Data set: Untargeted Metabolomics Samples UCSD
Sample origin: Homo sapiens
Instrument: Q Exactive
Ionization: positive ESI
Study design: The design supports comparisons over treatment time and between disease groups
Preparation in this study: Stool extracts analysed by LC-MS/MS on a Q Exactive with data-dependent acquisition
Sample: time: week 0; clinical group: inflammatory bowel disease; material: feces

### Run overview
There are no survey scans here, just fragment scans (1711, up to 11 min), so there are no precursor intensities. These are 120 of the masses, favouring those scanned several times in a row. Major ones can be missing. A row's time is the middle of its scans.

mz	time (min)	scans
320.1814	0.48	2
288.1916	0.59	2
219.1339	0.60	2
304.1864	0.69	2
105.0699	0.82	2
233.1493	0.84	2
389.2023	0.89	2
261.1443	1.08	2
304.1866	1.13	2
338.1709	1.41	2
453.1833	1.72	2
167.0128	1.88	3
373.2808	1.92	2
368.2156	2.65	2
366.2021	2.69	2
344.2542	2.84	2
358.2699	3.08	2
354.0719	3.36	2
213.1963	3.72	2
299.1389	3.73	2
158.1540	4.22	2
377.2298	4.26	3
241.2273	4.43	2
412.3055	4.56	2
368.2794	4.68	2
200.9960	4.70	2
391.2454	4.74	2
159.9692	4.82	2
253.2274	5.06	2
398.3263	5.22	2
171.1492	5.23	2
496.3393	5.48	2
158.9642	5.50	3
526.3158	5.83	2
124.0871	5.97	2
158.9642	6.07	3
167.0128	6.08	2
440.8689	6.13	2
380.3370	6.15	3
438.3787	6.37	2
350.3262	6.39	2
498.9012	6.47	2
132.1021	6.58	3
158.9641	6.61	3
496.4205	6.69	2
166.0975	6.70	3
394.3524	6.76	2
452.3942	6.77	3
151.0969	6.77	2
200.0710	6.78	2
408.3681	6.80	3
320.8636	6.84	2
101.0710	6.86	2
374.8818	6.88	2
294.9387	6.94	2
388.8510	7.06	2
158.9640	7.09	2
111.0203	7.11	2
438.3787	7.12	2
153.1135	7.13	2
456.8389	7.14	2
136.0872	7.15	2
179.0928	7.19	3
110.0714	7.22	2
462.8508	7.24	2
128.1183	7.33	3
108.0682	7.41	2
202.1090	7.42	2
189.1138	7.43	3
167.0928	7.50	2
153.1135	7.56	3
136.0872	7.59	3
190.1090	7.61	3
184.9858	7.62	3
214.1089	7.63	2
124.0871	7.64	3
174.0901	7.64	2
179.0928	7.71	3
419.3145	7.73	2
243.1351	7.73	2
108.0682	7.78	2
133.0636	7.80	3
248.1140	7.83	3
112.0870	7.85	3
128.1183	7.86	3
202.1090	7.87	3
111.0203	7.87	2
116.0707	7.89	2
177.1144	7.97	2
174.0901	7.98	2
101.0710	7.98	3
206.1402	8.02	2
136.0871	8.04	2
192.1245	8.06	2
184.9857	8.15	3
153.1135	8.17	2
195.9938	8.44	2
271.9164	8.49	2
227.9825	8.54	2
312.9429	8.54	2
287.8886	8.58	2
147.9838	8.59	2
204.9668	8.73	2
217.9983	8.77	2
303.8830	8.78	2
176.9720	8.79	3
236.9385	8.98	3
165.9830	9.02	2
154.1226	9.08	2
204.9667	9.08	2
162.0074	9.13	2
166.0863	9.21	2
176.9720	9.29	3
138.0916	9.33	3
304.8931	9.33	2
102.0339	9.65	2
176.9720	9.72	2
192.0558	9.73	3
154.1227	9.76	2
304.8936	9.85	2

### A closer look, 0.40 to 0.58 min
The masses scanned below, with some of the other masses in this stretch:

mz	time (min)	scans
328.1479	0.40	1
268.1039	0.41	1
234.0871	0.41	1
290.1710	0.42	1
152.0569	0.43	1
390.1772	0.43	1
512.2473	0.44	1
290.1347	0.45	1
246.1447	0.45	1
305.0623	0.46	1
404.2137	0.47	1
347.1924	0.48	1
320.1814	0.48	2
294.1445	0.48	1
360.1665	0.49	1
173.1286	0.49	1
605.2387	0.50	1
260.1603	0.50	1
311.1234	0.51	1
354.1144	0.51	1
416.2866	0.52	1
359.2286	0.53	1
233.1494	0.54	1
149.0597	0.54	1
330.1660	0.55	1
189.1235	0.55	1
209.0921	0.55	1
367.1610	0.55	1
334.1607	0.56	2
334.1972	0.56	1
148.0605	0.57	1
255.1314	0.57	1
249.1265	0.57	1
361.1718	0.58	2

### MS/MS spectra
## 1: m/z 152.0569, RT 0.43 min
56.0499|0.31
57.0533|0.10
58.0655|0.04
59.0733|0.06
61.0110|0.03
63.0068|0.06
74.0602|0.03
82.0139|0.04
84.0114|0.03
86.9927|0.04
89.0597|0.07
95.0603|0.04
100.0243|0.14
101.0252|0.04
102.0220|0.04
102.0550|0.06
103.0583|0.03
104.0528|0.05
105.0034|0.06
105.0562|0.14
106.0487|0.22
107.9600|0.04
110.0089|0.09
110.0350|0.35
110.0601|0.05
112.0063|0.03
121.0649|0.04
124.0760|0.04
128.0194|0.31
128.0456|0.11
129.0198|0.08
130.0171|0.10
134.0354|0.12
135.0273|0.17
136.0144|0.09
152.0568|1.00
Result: Ion formula C5H6N5O+; adduct and structure open.

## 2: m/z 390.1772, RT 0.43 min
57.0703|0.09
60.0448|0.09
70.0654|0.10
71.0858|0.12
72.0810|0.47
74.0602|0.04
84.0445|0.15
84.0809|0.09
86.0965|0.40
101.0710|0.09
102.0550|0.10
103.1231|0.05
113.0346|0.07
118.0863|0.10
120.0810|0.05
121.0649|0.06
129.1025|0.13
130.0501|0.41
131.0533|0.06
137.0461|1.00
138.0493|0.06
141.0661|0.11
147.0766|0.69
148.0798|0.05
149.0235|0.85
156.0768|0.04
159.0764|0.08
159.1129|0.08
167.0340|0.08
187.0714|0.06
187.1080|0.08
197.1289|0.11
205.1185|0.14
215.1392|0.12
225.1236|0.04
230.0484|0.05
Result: Formula candidates: C18H24N5O5+, score 0.61. Top candidate: [M+H]+ of C18H23N5O5. Under C18H24N5O5+: fragment formulas: 225.1236 C11H17N2O3+, 215.1392 C10H19N2O3+, 205.1185 C8H17N2O4+, 197.1289 C10H17N2O2+, 187.1080 C8H15N2O3+, 187.0714 C7H11N2O4+, 167.0340 C8H7O4+, 159.1129 C7H15N2O2+, 159.0764 C6H11N2O3+, 156.0768 C6H10N3O2+, 149.0235 C8H5O3+, 147.0766 C5H11N2O3+, 141.0661 C6H9N2O2+, 137.0461 C5H5N4O+, 130.0501 C5H8NO3+, 129.1025 C6H13N2O+, 121.0649 C8H9O+, 120.0810 C8H10N+, 118.0863 C5H12NO2+, 113.0346 C4H5N2O2+, 103.1231 C5H15N2+, 102.0550 C4H8NO2+, 101.0710 C4H9N2O+, 86.0965 C5H12N+, 84.0809 C5H10N+, 84.0445 C4H6NO+, 74.0602 C3H8NO+, 72.0810 C4H10N+, 71.0858 C5H11+, 70.0654 C4H8N+, 60.0448 C2H6NO+, 57.0703 C4H9+. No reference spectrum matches.

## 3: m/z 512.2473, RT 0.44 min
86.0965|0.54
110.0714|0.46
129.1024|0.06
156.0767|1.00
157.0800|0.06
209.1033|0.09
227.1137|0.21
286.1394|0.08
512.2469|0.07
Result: Small ions: 156.0767 C6H10N3O2+, 129.1024 C6H13N2O+, 110.0714 C5H8N3+, 86.0965 C5H12N+. No confident formula. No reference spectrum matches.

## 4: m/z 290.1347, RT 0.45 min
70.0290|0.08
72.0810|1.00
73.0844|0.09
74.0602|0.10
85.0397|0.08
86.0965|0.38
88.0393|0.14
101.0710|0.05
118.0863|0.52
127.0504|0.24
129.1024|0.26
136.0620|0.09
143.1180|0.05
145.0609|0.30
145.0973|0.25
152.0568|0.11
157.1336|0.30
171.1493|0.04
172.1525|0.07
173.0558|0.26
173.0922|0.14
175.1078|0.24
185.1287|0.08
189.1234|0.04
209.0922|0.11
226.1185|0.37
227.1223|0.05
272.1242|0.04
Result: [M+H]+ of C11H19N3O6; a weak lead is Asp-Gly-Val, CC(C)C(NC(=O)CNC(=O)C(N)CC(=O)O)C(=O)O or something close to it.
Annotated peaks:
  70.0290 = C3H4NO+
  72.0810 = C4H10N+
  74.0602 = C3H8NO+
  85.0397 = C3H5N2O+
  86.0965 = C5H12N+
  88.0393 = C3H6NO2+
  101.0710 = C4H9N2O+
  118.0863 = C5H12NO2+
  127.0504 = C5H7N2O2+
  129.1024 = C6H13N2O+
  143.1180 = C7H15N2O+
  145.0609 = C5H9N2O3+
  145.0973 = C6H13N2O2+
  157.1336 = C8H17N2O+
  171.1493 = C9H19N2O+
  173.0558 = C6H9N2O4+
  173.0922 = C7H13N2O3+
  175.1078 = C7H15N2O3+
  185.1287 = C9H17N2O2+
  189.1234 = C8H17N2O3+
  209.0922 = C10H13N2O3+
  226.1185 = C10H16N3O3+ (loss of CH2O2 + H2O)
  272.1242 = C11H18N3O5+ (loss of H2O)
Candidates for C11H19N3O6 [M+H]+, with the chance of each:
  Asp-Gly-Val, CC(C)C(NC(=O)CNC(=O)C(N)CC(=O)O)C(=O)O 40%
  Gly-Asp-Val, CC(C)C(NC(=O)C(CC(=O)O)NC(=O)CN)C(=O)O 4%
  none of these 56%

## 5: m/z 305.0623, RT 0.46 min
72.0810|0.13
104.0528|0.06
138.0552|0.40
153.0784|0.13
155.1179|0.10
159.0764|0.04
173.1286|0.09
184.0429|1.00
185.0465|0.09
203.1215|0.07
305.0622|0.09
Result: Small ions: 72.0810 C4H10N+. Formula candidates: C11H17N2O4S2+, score 0.41. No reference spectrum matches.

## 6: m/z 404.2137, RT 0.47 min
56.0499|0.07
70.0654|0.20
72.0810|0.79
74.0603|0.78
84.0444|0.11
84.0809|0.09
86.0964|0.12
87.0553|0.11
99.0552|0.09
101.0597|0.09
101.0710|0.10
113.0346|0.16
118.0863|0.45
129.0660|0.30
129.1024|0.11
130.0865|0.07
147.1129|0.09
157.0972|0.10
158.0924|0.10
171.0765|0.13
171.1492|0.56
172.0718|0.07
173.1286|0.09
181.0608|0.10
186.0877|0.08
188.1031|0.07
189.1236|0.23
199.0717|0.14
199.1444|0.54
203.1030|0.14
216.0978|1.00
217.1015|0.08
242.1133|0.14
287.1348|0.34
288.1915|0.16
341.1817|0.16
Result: C16H30N5O7+; most likely C16H29N5O7 as [M+H]+. No structure assigned.
Annotated peaks:
  56.0499 = C3H6N+
  70.0654 = C4H8N+
  72.0810 = C4H10N+
  74.0603 = C3H8NO+
  84.0444 = C4H6NO+
  84.0809 = C5H10N+
  86.0964 = C5H12N+
  87.0553 = C3H7N2O+
  99.0552 = C4H7N2O+
  101.0597 = C5H9O2+
  101.0710 = C4H9N2O+
  113.0346 = C4H5N2O2+
  118.0863 = C5H12NO2+
  129.0660 = C5H9N2O2+
  129.1024 = C6H13N2O+
  130.0865 = C6H12NO2+
  147.1129 = C6H15N2O2+
  157.0972 = C7H13N2O2+
  158.0924 = C6H12N3O2+
  171.0765 = C7H11N2O3+
  171.1492 = C9H19N2O+
  172.0718 = C6H10N3O3+
  173.1286 = C8H17N2O2+
  181.0608 = C8H9N2O3+
  186.0877 = C7H12N3O3+
  188.1031 = C7H14N3O3+
  189.1236 = C8H17N2O3+
  199.0717 = C8H11N2O4+
  199.1444 = C10H19N2O2+
  203.1030 = C8H15N2O4+
  216.0978 = C8H14N3O4+
  242.1133 = C10H16N3O4+
  287.1348 = C11H19N4O5+
  288.1915 = C13H26N3O4+
  341.1817 = C15H25N4O5+ (loss of CH5NO2)
Candidates for C16H29N5O7 [M+H]+, with the chance of each:
  CC(NC(=O)C(CC(N)=O)NC(=O)C(N)C(C)O)C(=O)NC(C(=O)O)C(C)C (in silico) 20%
  none of these 80%

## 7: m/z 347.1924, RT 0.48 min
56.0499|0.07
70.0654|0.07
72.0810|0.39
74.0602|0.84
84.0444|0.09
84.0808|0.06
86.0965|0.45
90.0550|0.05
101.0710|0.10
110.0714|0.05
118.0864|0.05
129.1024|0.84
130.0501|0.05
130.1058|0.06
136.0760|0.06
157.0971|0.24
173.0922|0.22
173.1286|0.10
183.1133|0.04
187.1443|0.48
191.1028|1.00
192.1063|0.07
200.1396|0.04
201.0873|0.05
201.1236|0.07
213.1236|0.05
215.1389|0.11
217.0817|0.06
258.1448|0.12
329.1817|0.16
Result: C14H27N4O6+; most likely C14H26N4O6 as [M+H]+. No structure assigned.
Annotated peaks:
  56.0499 = C3H6N+
  70.0654 = C4H8N+
  72.0810 = C4H10N+
  74.0602 = C3H8NO+
  84.0444 = C4H6NO+
  84.0808 = C5H10N+
  86.0965 = C5H12N+
  90.0550 = C3H8NO2+
  101.0710 = C4H9N2O+
  110.0714 = C5H8N3+
  118.0864 = C5H12NO2+
  129.1024 = C6H13N2O+
  130.0501 = C5H8NO3+
  136.0760 = C8H10NO+
  157.0971 = C7H13N2O2+
  173.0922 = C7H13N2O3+
  173.1286 = C8H17N2O2+
  183.1133 = C9H15N2O2+
  187.1443 = C9H19N2O2+
  191.1028 = C7H15N2O4+
  200.1396 = C9H18N3O2+
  201.0873 = C8H13N2O4+
  201.1236 = C9H17N2O3+
  213.1236 = C10H17N2O3+
  215.1389 = C10H19N2O3+
  217.0817 = C8H13N2O5+
  258.1448 = C11H20N3O4+ (loss of C3H7NO2)
  329.1817 = C14H25N4O5+ (loss of H2O)
Candidates for C14H26N4O6 [M+H]+, with the chance of each:
  CC(NC(=O)C(NC(=O)CN)C(C)C)C(=O)NC(C(=O)O)C(C)O (in silico) 6%
  CC(NC(=O)C(NC(=O)C(NC(=O)CN)C(C)C)C(C)O)C(=O)O (in silico) 5%
  none of these 89%

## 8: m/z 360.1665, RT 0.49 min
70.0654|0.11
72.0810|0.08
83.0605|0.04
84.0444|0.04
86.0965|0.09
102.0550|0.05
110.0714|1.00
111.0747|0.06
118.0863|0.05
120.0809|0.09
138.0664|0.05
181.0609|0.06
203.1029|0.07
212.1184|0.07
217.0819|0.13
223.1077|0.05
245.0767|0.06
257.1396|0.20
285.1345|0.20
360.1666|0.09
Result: [M+H]+ of C17H21N5O4; probably NC(Cc1cnc[nH]1)C(=O)NC(Cc1ccccc1)C(=O)NCC(=O)O or a near isomer. Likely class: Polypeptides.
Annotated peaks:
  70.0654 = C4H8N+
  72.0810 = C4H10N+
  83.0605 = C4H7N2+
  84.0444 = C4H6NO+
  86.0965 = C5H12N+
  102.0550 = C4H8NO2+
  110.0714 = C5H8N3+
  118.0863 = C5H12NO2+
  120.0809 = C8H10N+
  138.0664 = C6H8N3O+
  181.0609 = C8H9N2O3+
  203.1029 = C8H15N2O4+
  212.1184 = C13H14N3+
  223.1077 = C11H15N2O3+
  257.1396 = C14H17N4O+
  285.1345 = C15H17N4O2+ (loss of C2H5NO2)
  360.1666 = precursor

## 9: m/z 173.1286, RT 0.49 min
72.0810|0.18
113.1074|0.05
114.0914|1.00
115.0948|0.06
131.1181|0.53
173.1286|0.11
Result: Ion formula C8H17N2O2+; adduct and structure open. Likely class: Carboxylic acids and derivatives. Possibly formed in the source.
Annotated peaks:
  72.0810 = C4H10N+
  113.1074 = C6H13N2+ (loss of C2H4O2)
  114.0914 = C6H12NO+ (loss of C2H5NO)
  131.1181 = C6H15N2O+ (loss of C2H2O)
  173.1286 = precursor

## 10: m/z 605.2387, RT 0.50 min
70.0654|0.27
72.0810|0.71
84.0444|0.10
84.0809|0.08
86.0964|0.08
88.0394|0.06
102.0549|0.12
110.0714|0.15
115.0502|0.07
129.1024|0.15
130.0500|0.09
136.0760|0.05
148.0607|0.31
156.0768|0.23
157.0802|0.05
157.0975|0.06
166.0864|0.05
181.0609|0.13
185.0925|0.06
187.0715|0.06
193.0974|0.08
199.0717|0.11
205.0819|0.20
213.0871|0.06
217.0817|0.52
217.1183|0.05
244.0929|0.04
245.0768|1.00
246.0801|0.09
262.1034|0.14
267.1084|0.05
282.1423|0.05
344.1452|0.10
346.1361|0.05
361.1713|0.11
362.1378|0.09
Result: Small ions: 157.0975 C7H13N2O2+, 156.0768 C6H10N3O2+, 148.0607 C5H10NO4+, 130.0500 C5H8NO3+, 129.1024 C6H13N2O+, 115.0502 C4H7N2O2+, 110.0714 C5H8N3+, 102.0549 C4H8NO2+, 88.0394 C3H6NO2+, 86.0964 C5H12N+, 84.0809 C5H10N+, 84.0444 C4H6NO+, 72.0810 C4H10N+, 70.0654 C4H8N+. No confident formula. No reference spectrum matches.

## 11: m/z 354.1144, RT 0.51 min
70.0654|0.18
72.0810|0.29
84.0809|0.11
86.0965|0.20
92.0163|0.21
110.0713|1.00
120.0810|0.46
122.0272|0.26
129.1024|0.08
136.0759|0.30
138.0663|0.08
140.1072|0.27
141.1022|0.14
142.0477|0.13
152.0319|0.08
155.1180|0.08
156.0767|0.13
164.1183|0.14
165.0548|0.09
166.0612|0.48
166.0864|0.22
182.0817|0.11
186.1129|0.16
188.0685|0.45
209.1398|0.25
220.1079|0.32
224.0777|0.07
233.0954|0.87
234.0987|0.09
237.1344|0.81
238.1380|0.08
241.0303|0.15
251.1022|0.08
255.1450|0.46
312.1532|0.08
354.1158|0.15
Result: C12H24N3O5S2+; most likely C12H23N3O5S2 as [M+H]+. No structure assigned. Likely class: Carboxylic acids and derivatives. This scan alone may not settle the call.
Annotated peaks:
  70.0654 = C4H8N+
  72.0810 = C4H10N+
  84.0809 = C5H10N+
  86.0965 = C5H12N+
  92.0163 = C2H6NOS+
  110.0713 = C5H8N3+
  120.0810 = C8H10N+
  122.0272 = C3H8NO2S+
  129.1024 = C6H13N2O+
  136.0759 = C8H10NO+
  138.0663 = C6H8N3O+
  140.1072 = C8H14NO+
  141.1022 = C7H13N2O+
  152.0319 = C3H10N3S2+
  155.1180 = C8H15N2O+
  156.0767 = C6H10N3O2+
  164.1183 = C9H14N3+
  165.0548 = C9H9O3+
  166.0612 = C7H8N3O2+
  166.0864 = C9H12NO2+
  182.0817 = C9H12NO3+
  186.1129 = C9H16NO3+
  220.1079 = C11H14N3O2+
  224.0777 = C8H18NO2S2+
  233.0954 = C9H17N2O3S+
  354.1158 = precursor
Candidates for C12H23N3O5S2 [M+H]+, with the chance of each:
  CC(C)CC(NC(=O)C(N)CSSCC(N)C(=O)O)C(=O)O (in silico) 9%
  CCC(C)C(NC(=O)C(N)CSSCC(N)C(=O)O)C(=O)O (in silico) 6%
  none of these 85%

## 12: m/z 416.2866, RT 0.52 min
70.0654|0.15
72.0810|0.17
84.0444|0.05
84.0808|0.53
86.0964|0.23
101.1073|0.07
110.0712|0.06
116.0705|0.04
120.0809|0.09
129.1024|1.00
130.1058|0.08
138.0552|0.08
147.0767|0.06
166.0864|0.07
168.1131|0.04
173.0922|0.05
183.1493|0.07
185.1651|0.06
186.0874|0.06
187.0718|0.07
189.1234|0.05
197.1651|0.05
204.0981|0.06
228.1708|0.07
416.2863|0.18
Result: C19H38N5O5+; most likely C19H37N5O5 as [M+H]+. No structure assigned.
Annotated peaks:
  70.0654 = C4H8N+
  72.0810 = C4H10N+
  84.0444 = C4H6NO+
  84.0808 = C5H10N+
  86.0964 = C5H12N+
  101.1073 = C5H13N2+
  110.0712 = C5H8N3+
  116.0705 = C5H10NO2+
  120.0809 = C8H10N+
  129.1024 = C6H13N2O+
  138.0552 = C7H8NO2+
  147.0767 = C5H11N2O3+
  166.0864 = C9H12NO2+
  168.1131 = C8H14N3O+
  173.0922 = C7H13N2O3+
  183.1493 = C10H19N2O+
  185.1651 = C10H21N2O+
  186.0874 = C7H12N3O3+
  187.0718 = C7H11N2O4+
  189.1234 = C8H17N2O3+
  197.1651 = C11H21N2O+
  204.0981 = C7H14N3O4+
  228.1708 = C11H22N3O2+
  416.2863 = precursor
Candidates for C19H37N5O5 [M+H]+, with the chance of each:
  CC(NC(=O)C(NC(=O)C(NC(=O)C(N)CCCCN)C(C)C)C(C)C)C(=O)O (in silico) 19%
  none of these 81%

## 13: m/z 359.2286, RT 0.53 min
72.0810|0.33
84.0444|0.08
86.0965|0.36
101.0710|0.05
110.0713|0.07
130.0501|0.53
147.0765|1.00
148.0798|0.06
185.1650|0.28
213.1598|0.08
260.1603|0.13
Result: C16H31N4O5+; most likely C16H30N4O5 as [M+H]+. No structure assigned. Likely class: Polypeptides.
Annotated peaks:
  72.0810 = C4H10N+
  84.0444 = C4H6NO+
  86.0965 = C5H12N+
  101.0710 = C4H9N2O+
  110.0713 = C5H8N3+
  130.0501 = C5H8NO3+
  147.0765 = C5H11N2O3+
  185.1650 = C10H21N2O+
  213.1598 = C11H21N2O2+
  260.1603 = C11H22N3O4+ (loss of C5H9NO)
Candidates for C16H30N4O5 [M+H]+, with the chance of each:
  Val-Leu-Gln, CC(C)CC(NC(=O)C(N)C(C)C)C(=O)NC(CCC(N)=O)C(=O)O 21%
  Val-Ile-Gln, CCC(C)C(NC(=O)C(N)C(C)C)C(=O)NC(CCC(N)=O)C(=O)O 12%
  none of these 67%

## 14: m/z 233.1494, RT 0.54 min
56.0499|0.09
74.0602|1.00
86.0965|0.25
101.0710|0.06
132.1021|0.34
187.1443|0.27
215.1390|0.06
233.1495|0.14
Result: C10H21N2O4+; most likely C10H20N2O4 as [M+H]+. No structure assigned.
Annotated peaks:
  56.0499 = C3H6N+
  74.0602 = C3H8NO+
  86.0965 = C5H12N+
  101.0710 = C4H9N2O+
  132.1021 = C6H14NO2+
  187.1443 = C9H19N2O2+ (loss of CH2O2)
  215.1390 = C10H19N2O3+ (loss of H2O)
  233.1495 = precursor

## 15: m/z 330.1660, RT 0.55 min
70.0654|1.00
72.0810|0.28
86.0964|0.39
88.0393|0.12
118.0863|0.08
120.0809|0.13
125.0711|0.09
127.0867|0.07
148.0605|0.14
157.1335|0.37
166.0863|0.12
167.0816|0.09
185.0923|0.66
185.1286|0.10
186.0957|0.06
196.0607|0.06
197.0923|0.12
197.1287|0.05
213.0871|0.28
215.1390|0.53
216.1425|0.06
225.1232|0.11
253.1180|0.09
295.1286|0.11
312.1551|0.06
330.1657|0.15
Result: [M+H]+ of C14H23N3O6; a weak lead is Asp-Pro-Val, CC(C)C(NC(=O)C1CCCN1C(=O)C(N)CC(=O)O)C(=O)O or something close to it.
Annotated peaks:
  70.0654 = C4H8N+
  72.0810 = C4H10N+
  86.0964 = C5H12N+
  88.0393 = C3H6NO2+
  118.0863 = C5H12NO2+
  120.0809 = C8H10N+
  125.0711 = C6H9N2O+
  127.0867 = C6H11N2O+
  148.0605 = C5H10NO4+
  157.1335 = C8H17N2O+
  166.0863 = C9H12NO2+
  167.0816 = C8H11N2O2+
  185.0923 = C8H13N2O3+
  185.1286 = C9H17N2O2+
  196.0607 = C9H10NO4+
  197.0923 = C9H13N2O3+
  197.1287 = C10H17N2O2+
  213.0871 = C9H13N2O4+
  215.1390 = C10H19N2O3+
  225.1232 = C11H17N2O3+
  253.1180 = C12H17N2O4+ (loss of C2H7NO2)
  295.1286 = C14H19N2O5+ (loss of H2O + NH3)
  312.1551 = C14H22N3O5+ (loss of H2O)
  330.1657 = precursor

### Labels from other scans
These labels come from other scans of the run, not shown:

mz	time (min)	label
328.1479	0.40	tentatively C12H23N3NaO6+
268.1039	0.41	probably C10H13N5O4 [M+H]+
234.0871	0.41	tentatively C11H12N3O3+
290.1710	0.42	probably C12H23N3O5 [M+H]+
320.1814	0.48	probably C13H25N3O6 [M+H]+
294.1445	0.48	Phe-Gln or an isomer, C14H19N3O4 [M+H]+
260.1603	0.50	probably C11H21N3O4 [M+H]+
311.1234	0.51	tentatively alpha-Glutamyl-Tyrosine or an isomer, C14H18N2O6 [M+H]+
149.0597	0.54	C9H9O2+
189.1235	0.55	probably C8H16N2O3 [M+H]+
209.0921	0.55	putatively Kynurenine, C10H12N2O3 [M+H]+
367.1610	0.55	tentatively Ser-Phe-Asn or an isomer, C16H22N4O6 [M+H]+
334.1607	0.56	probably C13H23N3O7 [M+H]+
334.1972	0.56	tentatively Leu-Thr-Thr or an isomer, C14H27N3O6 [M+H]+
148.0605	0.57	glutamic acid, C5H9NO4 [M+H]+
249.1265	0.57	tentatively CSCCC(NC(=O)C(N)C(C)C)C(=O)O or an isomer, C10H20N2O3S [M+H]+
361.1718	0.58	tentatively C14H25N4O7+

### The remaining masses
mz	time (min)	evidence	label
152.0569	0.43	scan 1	probably C5H6N5O+
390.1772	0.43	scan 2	unlabelled
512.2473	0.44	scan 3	unlabelled
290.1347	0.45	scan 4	tentatively Asp-Gly-Val or an isomer, C11H19N3O6 [M+H]+
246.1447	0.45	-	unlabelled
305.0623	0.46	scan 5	unlabelled
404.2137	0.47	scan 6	probably C16H29N5O7 [M+H]+
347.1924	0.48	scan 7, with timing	probably [M+NH4]+ of the molecule that gives 330.1660 (tentatively Asp-Pro-Val or an isomer)
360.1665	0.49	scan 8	likely NC(Cc1cnc[nH]1)C(=O)NC(Cc1ccccc1)C(=O)NCC(=O)O or an isomer, C17H21N5O4 [M+H]+
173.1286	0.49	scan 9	C8H17N2O2+
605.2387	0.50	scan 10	unlabelled
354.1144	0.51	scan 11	probably C12H23N3O5S2 [M+H]+
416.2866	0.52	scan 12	probably C19H37N5O5 [M+H]+
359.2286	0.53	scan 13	probably C16H30N4O5 [M+H]+
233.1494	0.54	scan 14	probably C10H20N2O4 [M+H]+
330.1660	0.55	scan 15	tentatively Asp-Pro-Val or an isomer, C14H23N3O6 [M+H]+
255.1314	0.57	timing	probably [M+Na]+ of the molecule that gives 233.1494 (C10H20N2O4)

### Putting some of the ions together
- At 0.54 min, 2 masses probably come from one molecule, C10H20N2O4: 233.1494 [M+H]+ and 255.1314 [M+Na]+.
- At 0.55 min, 2 masses probably come from one molecule, tentatively Asp-Pro-Val or an isomer (C14H23N3O6): 330.1660 [M+H]+ and 347.1924 [M+NH4]+.